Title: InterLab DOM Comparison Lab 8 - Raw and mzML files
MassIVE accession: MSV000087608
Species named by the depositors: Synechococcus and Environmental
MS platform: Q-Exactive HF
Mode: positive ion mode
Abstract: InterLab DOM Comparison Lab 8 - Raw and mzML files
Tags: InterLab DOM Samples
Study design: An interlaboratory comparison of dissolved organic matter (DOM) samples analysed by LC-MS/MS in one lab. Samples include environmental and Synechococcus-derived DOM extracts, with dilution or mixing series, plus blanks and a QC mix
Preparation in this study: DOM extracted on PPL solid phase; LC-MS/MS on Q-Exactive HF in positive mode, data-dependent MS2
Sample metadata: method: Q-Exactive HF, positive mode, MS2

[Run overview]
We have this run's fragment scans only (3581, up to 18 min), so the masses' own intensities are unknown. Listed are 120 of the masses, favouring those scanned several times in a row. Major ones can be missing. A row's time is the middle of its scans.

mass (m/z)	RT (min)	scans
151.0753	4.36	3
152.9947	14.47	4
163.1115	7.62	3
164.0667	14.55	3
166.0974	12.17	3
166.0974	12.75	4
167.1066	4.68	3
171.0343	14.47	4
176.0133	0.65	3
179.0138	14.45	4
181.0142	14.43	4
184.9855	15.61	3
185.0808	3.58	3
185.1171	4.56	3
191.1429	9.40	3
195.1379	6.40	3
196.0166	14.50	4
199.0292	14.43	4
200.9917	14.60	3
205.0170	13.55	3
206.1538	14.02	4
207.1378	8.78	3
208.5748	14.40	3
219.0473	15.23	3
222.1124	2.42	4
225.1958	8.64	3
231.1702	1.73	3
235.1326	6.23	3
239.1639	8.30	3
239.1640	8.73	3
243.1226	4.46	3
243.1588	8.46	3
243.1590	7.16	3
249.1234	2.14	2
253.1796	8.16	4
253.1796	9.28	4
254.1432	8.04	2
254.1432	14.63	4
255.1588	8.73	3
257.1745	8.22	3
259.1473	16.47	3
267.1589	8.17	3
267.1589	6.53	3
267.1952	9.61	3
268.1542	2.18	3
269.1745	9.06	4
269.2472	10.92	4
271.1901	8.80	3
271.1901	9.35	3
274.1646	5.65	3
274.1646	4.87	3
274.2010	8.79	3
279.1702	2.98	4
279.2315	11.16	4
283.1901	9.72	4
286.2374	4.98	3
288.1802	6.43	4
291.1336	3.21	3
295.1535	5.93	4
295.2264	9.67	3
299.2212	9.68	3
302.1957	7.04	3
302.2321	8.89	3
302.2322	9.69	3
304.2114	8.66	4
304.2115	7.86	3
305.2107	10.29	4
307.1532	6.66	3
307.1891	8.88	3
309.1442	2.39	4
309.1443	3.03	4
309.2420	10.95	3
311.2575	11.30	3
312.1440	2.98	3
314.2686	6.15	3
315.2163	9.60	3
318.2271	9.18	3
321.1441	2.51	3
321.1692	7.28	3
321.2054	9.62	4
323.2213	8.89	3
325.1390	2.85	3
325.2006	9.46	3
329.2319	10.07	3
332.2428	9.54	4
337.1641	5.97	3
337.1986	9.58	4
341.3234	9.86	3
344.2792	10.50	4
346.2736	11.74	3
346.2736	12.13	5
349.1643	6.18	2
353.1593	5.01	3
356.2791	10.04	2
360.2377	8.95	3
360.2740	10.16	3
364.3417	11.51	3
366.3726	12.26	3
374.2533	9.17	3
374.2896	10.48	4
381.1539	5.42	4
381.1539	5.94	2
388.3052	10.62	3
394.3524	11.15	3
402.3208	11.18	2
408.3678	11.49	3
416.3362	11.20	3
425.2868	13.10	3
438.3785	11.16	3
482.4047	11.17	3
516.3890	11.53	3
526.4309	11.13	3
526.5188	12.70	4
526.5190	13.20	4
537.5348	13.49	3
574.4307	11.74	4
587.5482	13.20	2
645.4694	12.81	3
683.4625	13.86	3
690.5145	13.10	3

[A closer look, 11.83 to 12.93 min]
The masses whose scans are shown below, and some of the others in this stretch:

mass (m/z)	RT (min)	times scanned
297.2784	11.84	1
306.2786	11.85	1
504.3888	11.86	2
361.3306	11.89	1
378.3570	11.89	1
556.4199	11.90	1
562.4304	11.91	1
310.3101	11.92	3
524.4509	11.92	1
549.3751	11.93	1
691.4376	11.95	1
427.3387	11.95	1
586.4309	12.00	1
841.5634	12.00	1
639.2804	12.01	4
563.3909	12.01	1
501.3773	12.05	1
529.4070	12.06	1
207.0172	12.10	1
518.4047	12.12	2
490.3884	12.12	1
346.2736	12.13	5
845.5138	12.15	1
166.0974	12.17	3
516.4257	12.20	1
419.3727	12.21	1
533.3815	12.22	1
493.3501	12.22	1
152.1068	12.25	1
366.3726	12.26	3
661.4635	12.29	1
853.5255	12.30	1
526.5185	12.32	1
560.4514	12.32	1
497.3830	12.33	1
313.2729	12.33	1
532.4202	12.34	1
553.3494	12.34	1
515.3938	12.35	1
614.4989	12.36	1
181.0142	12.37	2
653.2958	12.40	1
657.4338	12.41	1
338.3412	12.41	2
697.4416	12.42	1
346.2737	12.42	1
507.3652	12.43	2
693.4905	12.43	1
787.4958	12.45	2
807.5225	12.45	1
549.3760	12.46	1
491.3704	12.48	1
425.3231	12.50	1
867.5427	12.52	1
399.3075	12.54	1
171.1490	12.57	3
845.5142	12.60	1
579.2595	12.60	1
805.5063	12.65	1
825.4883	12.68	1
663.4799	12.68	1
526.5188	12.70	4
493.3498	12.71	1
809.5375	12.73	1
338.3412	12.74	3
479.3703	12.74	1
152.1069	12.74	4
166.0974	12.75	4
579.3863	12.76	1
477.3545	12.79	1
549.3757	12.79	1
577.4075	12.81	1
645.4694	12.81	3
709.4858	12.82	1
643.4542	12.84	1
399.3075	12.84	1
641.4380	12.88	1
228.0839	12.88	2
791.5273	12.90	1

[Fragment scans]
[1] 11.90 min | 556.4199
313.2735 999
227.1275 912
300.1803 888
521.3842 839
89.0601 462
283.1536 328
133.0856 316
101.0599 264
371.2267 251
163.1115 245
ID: Ion formula C31H58NO7+; adduct and structure open. This ion alone may not settle the call.
Peaks:
  521.3842 = C31H53O6+ (H2O + NH3 lost)
  313.2735 = C19H37O3+
  300.1803 = C15H26NO5+
  283.1536 = C15H23O5+
  227.1275 = C12H19O4+
  163.1115 = C11H15O+
  101.0599 = C5H9O2+

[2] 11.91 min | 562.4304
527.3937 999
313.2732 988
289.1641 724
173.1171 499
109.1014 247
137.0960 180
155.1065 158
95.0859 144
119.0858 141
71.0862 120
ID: Likely formula C30H56O8 ([M+NH4]+, ion C30H60NO8+).
Peaks:
  527.3937 = C30H55O7+ (H2O + NH3 lost)
  289.1641 = C14H25O6+
  173.1171 = C9H17O3+
  155.1065 = C9H15O2+
  137.0960 = C9H13O+
  119.0858 = C9H11+
  109.1014 = C8H13+
  95.0859 = C7H11+
  71.0862 = C5H11+

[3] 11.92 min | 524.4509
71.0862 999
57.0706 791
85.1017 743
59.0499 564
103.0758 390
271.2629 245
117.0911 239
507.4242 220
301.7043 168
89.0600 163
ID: Likely formula C28H58O7 ([M+NH4]+, ion C28H62NO7+). Likely class: Organooxygen compounds.
Possible structures for C28H58O7 [M+NH4]+ (probability):
  12% CCCCCCCCCCCCOCC(C)OCC(C)OCC(C)OCC(C)OCCOCCO
  9% CCCCCCCCCCOCC(C)OCC(C)OCC(C)OCC(C)OCC(C)OCC(C)O (in silico)
  79% none of these
Peaks:
  271.2629 = C17H35O2+
  117.0911 = C6H13O2+
  103.0758 = C5H11O2+
  85.1017 = C6H13+
  71.0862 = C5H11+
  59.0499 = C3H7O+
  57.0706 = C4H9+

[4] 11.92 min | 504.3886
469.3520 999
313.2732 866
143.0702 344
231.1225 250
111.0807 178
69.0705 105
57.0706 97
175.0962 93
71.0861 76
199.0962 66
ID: Likely formula C27H50O7 ([M+NH4]+, ion C27H54NO7+). Likely class: Glycerolipids.
Peaks:
  469.3520 = C27H49O6+ (H2O + NH3 lost)
  313.2732 = C19H37O3+ (C8H17NO4 lost)
  231.1225 = C11H19O5+
  199.0962 = C10H15O4+
  175.0962 = C8H15O4+
  143.0702 = C7H11O3+
  111.0807 = C7H11O+
  71.0861 = C5H11+
  69.0705 = C5H9+
  57.0706 = C4H9+

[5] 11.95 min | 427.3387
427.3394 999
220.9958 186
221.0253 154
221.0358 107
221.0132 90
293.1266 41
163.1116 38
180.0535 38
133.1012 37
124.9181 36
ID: Tentative composition C23H48NaO5+. This ion alone may not settle the call.

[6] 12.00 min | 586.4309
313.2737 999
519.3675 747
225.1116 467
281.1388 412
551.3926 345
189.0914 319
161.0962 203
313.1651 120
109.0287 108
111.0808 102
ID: Likely formula C32H56O8 ([M+NH4]+, ion C32H60NO8+). Likely class: Glycerolipids.
Peaks:
  519.3675 = C31H51O6+
  313.2737 = C19H37O3+
  313.1651 = C16H25O6+
  281.1388 = C15H21O5+
  225.1116 = C12H17O4+
  189.0914 = C12H13O2+
  161.0962 = C11H13O+
  111.0808 = C7H11O+
  109.0287 = C6H5O2+

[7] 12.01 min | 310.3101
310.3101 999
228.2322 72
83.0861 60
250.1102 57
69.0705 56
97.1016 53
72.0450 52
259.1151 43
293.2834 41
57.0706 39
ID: Ion formula C20H40NO+; adduct and structure open.
Peaks:
  310.3101 = C20H40NO+ precursor
  293.2834 = C20H37O+ (NH3 lost)
  228.2322 = C14H30NO+ (C6H10 lost)
  97.1016 = C7H13+
  83.0861 = C6H11+
  72.0450 = C3H6NO+
  69.0705 = C5H9+
  57.0706 = C4H9+

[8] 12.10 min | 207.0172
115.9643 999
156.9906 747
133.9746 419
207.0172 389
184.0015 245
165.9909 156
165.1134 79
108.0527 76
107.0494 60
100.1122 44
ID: Unknown.

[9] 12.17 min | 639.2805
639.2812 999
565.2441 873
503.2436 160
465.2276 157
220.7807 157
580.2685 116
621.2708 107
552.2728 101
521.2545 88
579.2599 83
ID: Tentative composition C36H39N4O7+.
Peaks:
  639.2812 = C36H39N4O7+ precursor
  621.2708 = C36H37N4O6+ (H2O lost)
  579.2599 = C34H35N4O5+ (C2H4O2 lost)
  565.2441 = C33H33N4O5+ (C3H6O2 lost)
  465.2276 = C28H33O6+ (C8H6N4O lost)

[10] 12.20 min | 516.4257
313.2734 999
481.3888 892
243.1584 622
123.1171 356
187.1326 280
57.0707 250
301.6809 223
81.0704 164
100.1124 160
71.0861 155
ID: Tentative composition C29H58NO6+.
Peaks:
  481.3888 = C29H53O5+ (H2O + NH3 lost)
  313.2734 = C19H37O3+
  187.1326 = C10H19O3+
  123.1171 = C9H15+
  81.0704 = C6H9+
  71.0861 = C5H11+
  57.0707 = C4H9+

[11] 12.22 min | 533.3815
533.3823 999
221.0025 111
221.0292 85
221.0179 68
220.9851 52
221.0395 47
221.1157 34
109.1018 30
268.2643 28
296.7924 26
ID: Small ions: 109.1018 C8H13+.

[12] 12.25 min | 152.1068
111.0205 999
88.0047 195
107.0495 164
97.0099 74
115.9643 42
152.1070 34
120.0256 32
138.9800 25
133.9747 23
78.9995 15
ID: Tentative composition C9H14NO+. Much of the strong signal is not assigned to this ion.

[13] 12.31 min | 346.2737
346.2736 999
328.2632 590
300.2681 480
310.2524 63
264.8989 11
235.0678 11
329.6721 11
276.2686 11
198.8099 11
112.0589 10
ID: Ion formula C22H36NO2+; adduct and structure open.
Peaks:
  346.2736 = C22H36NO2+ precursor
  328.2632 = C22H34NO+ (H2O lost)
  310.2524 = C22H32N+ (2 H2O lost)
  300.2681 = C21H34N+ (CH2O2 lost)

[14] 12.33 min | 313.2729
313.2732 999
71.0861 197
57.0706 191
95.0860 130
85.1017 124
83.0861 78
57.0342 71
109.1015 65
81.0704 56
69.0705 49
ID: Ion formula C19H37O3+; adduct and structure open. Likely class: Glycerolipids.
Peaks:
  313.2732 = C19H37O3+ precursor
  109.1015 = C8H13+
  95.0860 = C7H11+
  85.1017 = C6H13+
  83.0861 = C6H11+
  81.0704 = C6H9+
  71.0861 = C5H11+
  69.0705 = C5H9+
  57.0706 = C4H9+
  57.0342 = C3H5O+

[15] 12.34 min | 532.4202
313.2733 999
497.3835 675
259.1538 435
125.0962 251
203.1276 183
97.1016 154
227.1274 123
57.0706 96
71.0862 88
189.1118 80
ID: Likely formula C29H54O7 ([M+NH4]+, ion C29H58NO7+). Likely class: Glycerolipids.
Possible structures for C29H54O7 [M+NH4]+ (probability):
  5% CCCCCCCCCCCCCCCC(=O)OCC(CO)OC(=O)CCCCCCCC(=O)OC (in silico)
  5% CCCCCCCCCCCCCCCC(=O)OC(CO)COC(=O)CCCCCCCC(=O)OC (in silico)
  90% none of these
Peaks:
  497.3835 = C29H53O6+ (H2O + NH3 lost)
  313.2733 = C19H37O3+
  259.1538 = C13H23O5+
  227.1274 = C12H19O4+
  203.1276 = C10H19O4+
  189.1118 = C9H17O4+
  125.0962 = C8H13O+
  97.1016 = C7H13+
  71.0862 = C5H11+
  57.0706 = C4H9+

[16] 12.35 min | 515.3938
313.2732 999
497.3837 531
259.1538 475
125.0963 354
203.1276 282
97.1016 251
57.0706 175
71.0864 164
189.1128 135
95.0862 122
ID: Appears at about the same time as scan 15, and the two masses fit one molecule, C29H54O7, as [M+NH4]+ there and [M+H]+ here. That would make the ion C29H55O7+.
Possible structures for C29H54O7 [M+H]+ (probability):
  6% CCCCCCCCCCCCCCCC(=O)OCC(CO)OC(=O)CCCCCCCC(=O)OC (in silico)
  5% CCCCCCCCCCCCCCCC(=O)OC(CO)COC(=O)CCCCCCCC(=O)OC (in silico)
  89% none of these
Peaks:
  497.3837 = C29H53O6+ (H2O lost)
  259.1538 = C13H23O5+
  203.1276 = C10H19O4+
  189.1128 = C9H17O4+
  125.0963 = C8H13O+
  97.1016 = C7H13+
  95.0862 = C7H11+
  71.0864 = C5H11+
  57.0706 = C4H9+

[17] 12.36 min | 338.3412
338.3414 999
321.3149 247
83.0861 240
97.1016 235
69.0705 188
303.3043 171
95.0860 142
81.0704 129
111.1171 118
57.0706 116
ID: Likely formula C22H43NO ([M+H]+, ion C22H44NO+). Likely class: Fatty Acyls.
Peaks:
  338.3414 = C22H44NO+ precursor
  321.3149 = C22H41O+ (NH3 lost)
  303.3043 = C22H39+ (H2O + NH3 lost)
  111.1171 = C8H15+
  97.1016 = C7H13+
  95.0860 = C7H11+
  83.0861 = C6H11+
  81.0704 = C6H9+
  69.0705 = C5H9+
  57.0706 = C4H9+

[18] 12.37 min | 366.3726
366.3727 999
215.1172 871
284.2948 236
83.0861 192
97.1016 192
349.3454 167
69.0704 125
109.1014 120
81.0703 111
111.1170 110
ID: Tentative composition C24H48NO+.
Peaks:
  366.3727 = C24H48NO+ precursor
  284.2948 = C18H38NO+ (C6H10 lost)
  111.1170 = C8H15+
  109.1014 = C8H13+
  97.1016 = C7H13+
  83.0861 = C6H11+
  81.0703 = C6H9+
  69.0704 = C5H9+

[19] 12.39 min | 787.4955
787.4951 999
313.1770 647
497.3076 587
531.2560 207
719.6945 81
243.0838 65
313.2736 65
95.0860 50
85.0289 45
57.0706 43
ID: Likely formula C43H72O11 ([M+Na]+, ion C43H72NaO11+).
Peaks:
  787.4951 = C43H72NaO11+ precursor
  531.2560 = C27H40NaO9+
  313.2736 = C19H37O3+
  313.1770 = C18H26NaO3+
  243.0838 = C9H16NaO6+
  95.0860 = C7H11+
  85.0289 = C4H5O2+
  57.0706 = C4H9+

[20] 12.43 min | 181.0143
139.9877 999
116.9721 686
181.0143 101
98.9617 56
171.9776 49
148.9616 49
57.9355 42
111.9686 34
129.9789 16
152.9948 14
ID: Likely inorganic or metal-containing ion.

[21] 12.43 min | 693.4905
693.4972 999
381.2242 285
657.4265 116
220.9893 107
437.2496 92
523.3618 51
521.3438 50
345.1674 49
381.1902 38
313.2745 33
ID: No annotation.

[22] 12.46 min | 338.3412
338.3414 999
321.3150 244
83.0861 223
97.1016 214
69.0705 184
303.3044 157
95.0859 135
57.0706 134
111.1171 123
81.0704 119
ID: Likely formula C22H43NO ([M+H]+, ion C22H44NO+). Likely class: Fatty Acyls.
Peaks:
  338.3414 = C22H44NO+ precursor
  321.3150 = C22H41O+ (NH3 lost)
  303.3044 = C22H39+ (H2O + NH3 lost)
  111.1171 = C8H15+
  97.1016 = C7H13+
  95.0859 = C7H11+
  83.0861 = C6H11+
  81.0704 = C6H9+
  69.0705 = C5H9+
  57.0706 = C4H9+

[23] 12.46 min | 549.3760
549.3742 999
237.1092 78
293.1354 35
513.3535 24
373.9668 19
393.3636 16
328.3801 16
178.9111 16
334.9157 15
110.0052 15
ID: Tentative composition C30H54NaO7+.

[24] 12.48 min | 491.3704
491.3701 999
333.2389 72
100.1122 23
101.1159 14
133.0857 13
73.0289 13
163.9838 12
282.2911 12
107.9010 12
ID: Small ions: 133.0857 C6H13O3+, 100.1122 C6H14N+, 73.0289 C3H5O2+.

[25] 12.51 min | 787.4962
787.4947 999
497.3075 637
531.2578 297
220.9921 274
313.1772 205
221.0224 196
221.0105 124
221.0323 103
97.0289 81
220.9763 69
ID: Small ions: 97.0289 C5H5O2+.

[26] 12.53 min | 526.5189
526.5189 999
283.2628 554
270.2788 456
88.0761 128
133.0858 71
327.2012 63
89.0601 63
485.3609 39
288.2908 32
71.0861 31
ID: Tentative composition C33H68NO3+.
Peaks:
  526.5189 = C33H68NO3+ precursor
  288.2908 = C17H38NO2+
  283.2628 = C18H35O2+
  270.2788 = C17H36NO+
  88.0761 = C4H10NO+
  71.0861 = C5H11+

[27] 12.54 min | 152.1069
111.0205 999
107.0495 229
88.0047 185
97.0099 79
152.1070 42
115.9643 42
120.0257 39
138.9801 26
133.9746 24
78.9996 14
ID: Tentative composition C9H14NO+. Much of the strong signal is not assigned to this ion.

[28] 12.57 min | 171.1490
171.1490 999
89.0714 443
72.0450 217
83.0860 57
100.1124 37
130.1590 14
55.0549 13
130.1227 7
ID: Likely formula C9H18N2O ([M+H]+, ion C9H19N2O+).
Possible structures for C9H18N2O [M+H]+ (probability):
  28% 3-Cyclohexyl-1,1-dimethylurea, CN(C)C(=O)NC1CCCCC1
  72% none of these
Peaks:
  171.1490 = C9H19N2O+ precursor
  100.1124 = C6H14N+ (C3H5NO lost)
  89.0714 = C3H9N2O+ (C6H10 lost)
  83.0860 = C6H11+ (C3H8N2O lost)
  72.0450 = C3H6NO+ (C6H13N lost)

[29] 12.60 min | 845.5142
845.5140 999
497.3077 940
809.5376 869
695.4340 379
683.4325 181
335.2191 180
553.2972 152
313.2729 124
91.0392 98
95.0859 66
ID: Mass differences fit HCl to 809.5376. Small ions: 95.0859 C7H11+, 91.0392 C3H7O3+.

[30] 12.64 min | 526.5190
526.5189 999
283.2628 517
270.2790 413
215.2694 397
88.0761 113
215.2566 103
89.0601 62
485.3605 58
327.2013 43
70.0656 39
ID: Tentative composition C33H68NO3+.
Peaks:
  526.5189 = C33H68NO3+ precursor
  283.2628 = C18H35O2+
  270.2790 = C17H36NO+
  88.0761 = C4H10NO+
  70.0656 = C4H8N+

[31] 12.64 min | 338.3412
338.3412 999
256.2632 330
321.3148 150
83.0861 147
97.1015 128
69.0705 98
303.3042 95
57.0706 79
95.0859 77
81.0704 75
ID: A weak lead: FA 22:1 amide, C22H43NO, [M+H]+.
Peaks:
  338.3412 = C22H44NO+ precursor
  321.3148 = C22H41O+ (NH3 lost)
  303.3042 = C22H39+ (H2O + NH3 lost)
  256.2632 = C16H34NO+ (C6H10 lost)
  97.1015 = C7H13+
  95.0859 = C7H11+
  83.0861 = C6H11+
  81.0704 = C6H9+
  69.0705 = C5H9+
  57.0706 = C4H9+

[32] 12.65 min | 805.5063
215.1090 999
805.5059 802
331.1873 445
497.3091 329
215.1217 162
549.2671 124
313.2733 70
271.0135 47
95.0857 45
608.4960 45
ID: Ion formula C43H74NaO12+; adduct and structure open. A better scan would help confirm this.

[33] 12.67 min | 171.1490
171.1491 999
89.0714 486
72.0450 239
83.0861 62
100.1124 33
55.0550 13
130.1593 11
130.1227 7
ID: Likely formula C9H18N2O ([M+H]+, ion C9H19N2O+).
Possible structures for C9H18N2O [M+H]+ (probability):
  28% 3-Cyclohexyl-1,1-dimethylurea, CN(C)C(=O)NC1CCCCC1
  72% none of these
Peaks:
  171.1491 = C9H19N2O+ precursor
  100.1124 = C6H14N+ (C3H5NO lost)
  89.0714 = C3H9N2O+ (C6H10 lost)
  83.0861 = C6H11+ (C3H8N2O lost)
  72.0450 = C3H6NO+ (C6H13N lost)

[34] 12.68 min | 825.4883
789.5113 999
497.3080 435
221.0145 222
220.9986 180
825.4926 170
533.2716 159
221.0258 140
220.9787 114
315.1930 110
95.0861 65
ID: Small ions: 95.0861 C7H11+.

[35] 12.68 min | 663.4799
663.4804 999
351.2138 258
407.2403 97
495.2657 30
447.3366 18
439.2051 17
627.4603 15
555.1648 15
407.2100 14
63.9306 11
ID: Tentative composition C37H68NaO8+.
Peaks:
  663.4804 = C37H68NaO8+ precursor
  407.2403 = C21H36NaO6+
  351.2138 = C18H32NaO5+

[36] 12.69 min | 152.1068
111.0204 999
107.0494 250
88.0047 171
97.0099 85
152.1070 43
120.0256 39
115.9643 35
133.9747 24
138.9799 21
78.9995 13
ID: Tentative composition C9H14NO+. Much of the strong signal is not assigned to this ion.

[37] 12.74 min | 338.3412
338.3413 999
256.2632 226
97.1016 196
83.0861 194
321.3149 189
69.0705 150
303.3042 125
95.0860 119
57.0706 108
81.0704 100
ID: A weak lead: FA 22:1 amide, C22H43NO, [M+H]+.
Peaks:
  338.3413 = C22H44NO+ precursor
  321.3149 = C22H41O+ (NH3 lost)
  303.3042 = C22H39+ (H2O + NH3 lost)
  256.2632 = C16H34NO+ (C6H10 lost)
  97.1016 = C7H13+
  95.0860 = C7H11+
  83.0861 = C6H11+
  81.0704 = C6H9+
  69.0705 = C5H9+
  57.0706 = C4H9+

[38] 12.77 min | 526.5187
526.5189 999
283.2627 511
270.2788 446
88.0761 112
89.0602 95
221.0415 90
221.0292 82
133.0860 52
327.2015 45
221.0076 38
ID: Tentative composition C33H68NO3+.
Peaks:
  526.5189 = C33H68NO3+ precursor
  283.2627 = C18H35O2+
  270.2788 = C17H36NO+
  88.0761 = C4H10NO+

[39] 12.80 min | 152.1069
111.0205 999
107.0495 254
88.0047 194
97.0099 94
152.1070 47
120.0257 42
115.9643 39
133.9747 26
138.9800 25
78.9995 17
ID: Tentative composition C9H14NO+. Much of the strong signal is not assigned to this ion.

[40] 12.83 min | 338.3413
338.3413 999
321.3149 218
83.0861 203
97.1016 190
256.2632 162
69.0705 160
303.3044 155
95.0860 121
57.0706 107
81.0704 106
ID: [M+H]+ of FA 22:1 amide, C22H43NO.
Peaks:
  338.3413 = C22H44NO+ precursor
  321.3149 = C22H41O+ (NH3 lost)
  303.3044 = C22H39+ (H2O + NH3 lost)
  256.2632 = C16H34NO+ (C6H10 lost)
  97.1016 = C7H13+
  95.0860 = C7H11+
  83.0861 = C6H11+
  81.0704 = C6H9+
  69.0705 = C5H9+
  57.0706 = C4H9+

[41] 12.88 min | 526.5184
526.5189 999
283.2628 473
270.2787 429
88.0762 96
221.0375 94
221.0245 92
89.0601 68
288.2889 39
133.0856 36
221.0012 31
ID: Tentative composition C33H68NO3+.
Peaks:
  526.5189 = C33H68NO3+ precursor
  283.2628 = C18H35O2+
  270.2787 = C17H36NO+
  88.0762 = C4H10NO+

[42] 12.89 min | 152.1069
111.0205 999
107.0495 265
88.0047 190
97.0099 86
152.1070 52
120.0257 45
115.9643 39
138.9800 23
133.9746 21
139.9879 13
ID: Tentative composition C9H14NO+. Much of the strong signal is not assigned to this ion.

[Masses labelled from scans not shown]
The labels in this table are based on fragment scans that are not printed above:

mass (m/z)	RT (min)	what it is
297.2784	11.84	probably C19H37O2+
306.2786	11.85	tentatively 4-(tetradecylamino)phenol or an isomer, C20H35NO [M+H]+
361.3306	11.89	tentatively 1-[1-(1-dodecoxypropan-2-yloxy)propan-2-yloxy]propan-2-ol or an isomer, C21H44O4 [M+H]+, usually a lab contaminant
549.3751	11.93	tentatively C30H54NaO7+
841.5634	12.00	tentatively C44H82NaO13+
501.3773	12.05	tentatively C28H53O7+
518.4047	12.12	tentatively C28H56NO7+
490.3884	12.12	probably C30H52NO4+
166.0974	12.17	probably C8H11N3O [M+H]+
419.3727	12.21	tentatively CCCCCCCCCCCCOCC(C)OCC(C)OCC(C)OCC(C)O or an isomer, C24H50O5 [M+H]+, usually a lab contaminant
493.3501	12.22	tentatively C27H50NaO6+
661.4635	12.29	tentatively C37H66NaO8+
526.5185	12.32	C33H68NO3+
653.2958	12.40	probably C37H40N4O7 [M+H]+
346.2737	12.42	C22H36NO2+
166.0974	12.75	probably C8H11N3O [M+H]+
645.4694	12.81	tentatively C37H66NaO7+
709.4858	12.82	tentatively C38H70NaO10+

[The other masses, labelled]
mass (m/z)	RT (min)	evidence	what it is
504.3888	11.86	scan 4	probably C27H50O7 [M+NH4]+
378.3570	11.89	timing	probably [M+NH4]+ of the molecule that gives 361.3306 (C21H44O4), usually a lab contaminant
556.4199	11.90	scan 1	probably C31H58NO7+
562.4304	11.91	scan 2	probably C30H56O8 [M+NH4]+
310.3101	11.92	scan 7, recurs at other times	C20H40NO+ (perhaps background, or a peak's tail)
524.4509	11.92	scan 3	probably C28H58O7 [M+NH4]+
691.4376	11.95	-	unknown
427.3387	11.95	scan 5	tentatively C23H48NaO5+
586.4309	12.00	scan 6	probably C32H56O8 [M+NH4]+
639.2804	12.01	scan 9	tentatively C36H39N4O7+
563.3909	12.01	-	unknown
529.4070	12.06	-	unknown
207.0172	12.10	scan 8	unknown
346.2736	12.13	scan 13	C22H36NO2+
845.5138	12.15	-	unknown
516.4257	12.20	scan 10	tentatively C29H58NO6+
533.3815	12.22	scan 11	unknown
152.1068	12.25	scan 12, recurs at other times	tentatively C9H14NO+ (the spectrum may be mixed) (perhaps background, or a peak's tail)
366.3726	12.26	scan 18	tentatively C24H48NO+
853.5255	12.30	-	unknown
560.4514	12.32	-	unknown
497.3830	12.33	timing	probably [M+H-H2O]+ of the molecule that gives 515.3938 (C29H54O7)
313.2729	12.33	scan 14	C19H37O3+
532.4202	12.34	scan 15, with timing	probably [M+NH4]+ of the molecule that gives 515.3938 (C29H54O7)
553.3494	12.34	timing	probably [M+K]+ of the molecule that gives 515.3938 (C29H54O7)
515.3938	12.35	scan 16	probably C29H54O7 [M+H]+
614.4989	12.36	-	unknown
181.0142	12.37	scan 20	probably an inorganic or metal-containing ion
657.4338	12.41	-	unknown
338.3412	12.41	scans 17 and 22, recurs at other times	probably C22H43NO [M+H]+ (perhaps background, or a peak's tail)
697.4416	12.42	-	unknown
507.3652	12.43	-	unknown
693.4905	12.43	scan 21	unknown
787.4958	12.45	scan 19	probably C43H72O11 [M+Na]+
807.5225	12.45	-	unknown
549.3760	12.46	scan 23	tentatively C30H54NaO7+
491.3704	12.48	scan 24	unknown
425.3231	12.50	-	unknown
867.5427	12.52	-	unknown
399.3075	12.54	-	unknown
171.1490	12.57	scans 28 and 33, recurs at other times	probably C9H18N2O [M+H]+ (perhaps background, or a peak's tail)
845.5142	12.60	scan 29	unknown
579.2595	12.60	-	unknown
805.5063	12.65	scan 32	probably C43H74NaO12+
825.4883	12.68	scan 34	unknown
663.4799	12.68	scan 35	tentatively C37H68NaO8+
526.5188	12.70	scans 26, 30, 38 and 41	tentatively C33H68NO3+
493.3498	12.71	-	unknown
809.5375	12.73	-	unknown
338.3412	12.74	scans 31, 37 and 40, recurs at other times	FA 22:1 amide, C22H43NO [M+H]+, usually a lab contaminant (perhaps background, or a peak's tail)
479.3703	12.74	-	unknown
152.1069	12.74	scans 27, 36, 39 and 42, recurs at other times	tentatively C9H14NO+ (the spectrum may be mixed) (perhaps background, or a peak's tail)
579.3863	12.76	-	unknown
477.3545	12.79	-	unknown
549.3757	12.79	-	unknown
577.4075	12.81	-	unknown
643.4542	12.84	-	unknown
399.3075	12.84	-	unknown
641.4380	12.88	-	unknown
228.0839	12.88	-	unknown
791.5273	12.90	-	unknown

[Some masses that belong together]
- At 11.89 min, 2 masses probably come from one molecule, tentatively 1-[1-(1-dodecoxypropan-2-yloxy)propan-2-yloxy]propan-2-ol or an isomer (C21H44O4), usually a lab contaminant: 361.3306 [M+H]+ and 378.3570 [M+NH4]+.
- At 12.35 min, 4 masses probably come from one molecule, C29H54O7: 515.3938 [M+H]+, 532.4202 [M+NH4]+, 553.3494 [M+K]+ and 497.3830 [M+H-H2O]+.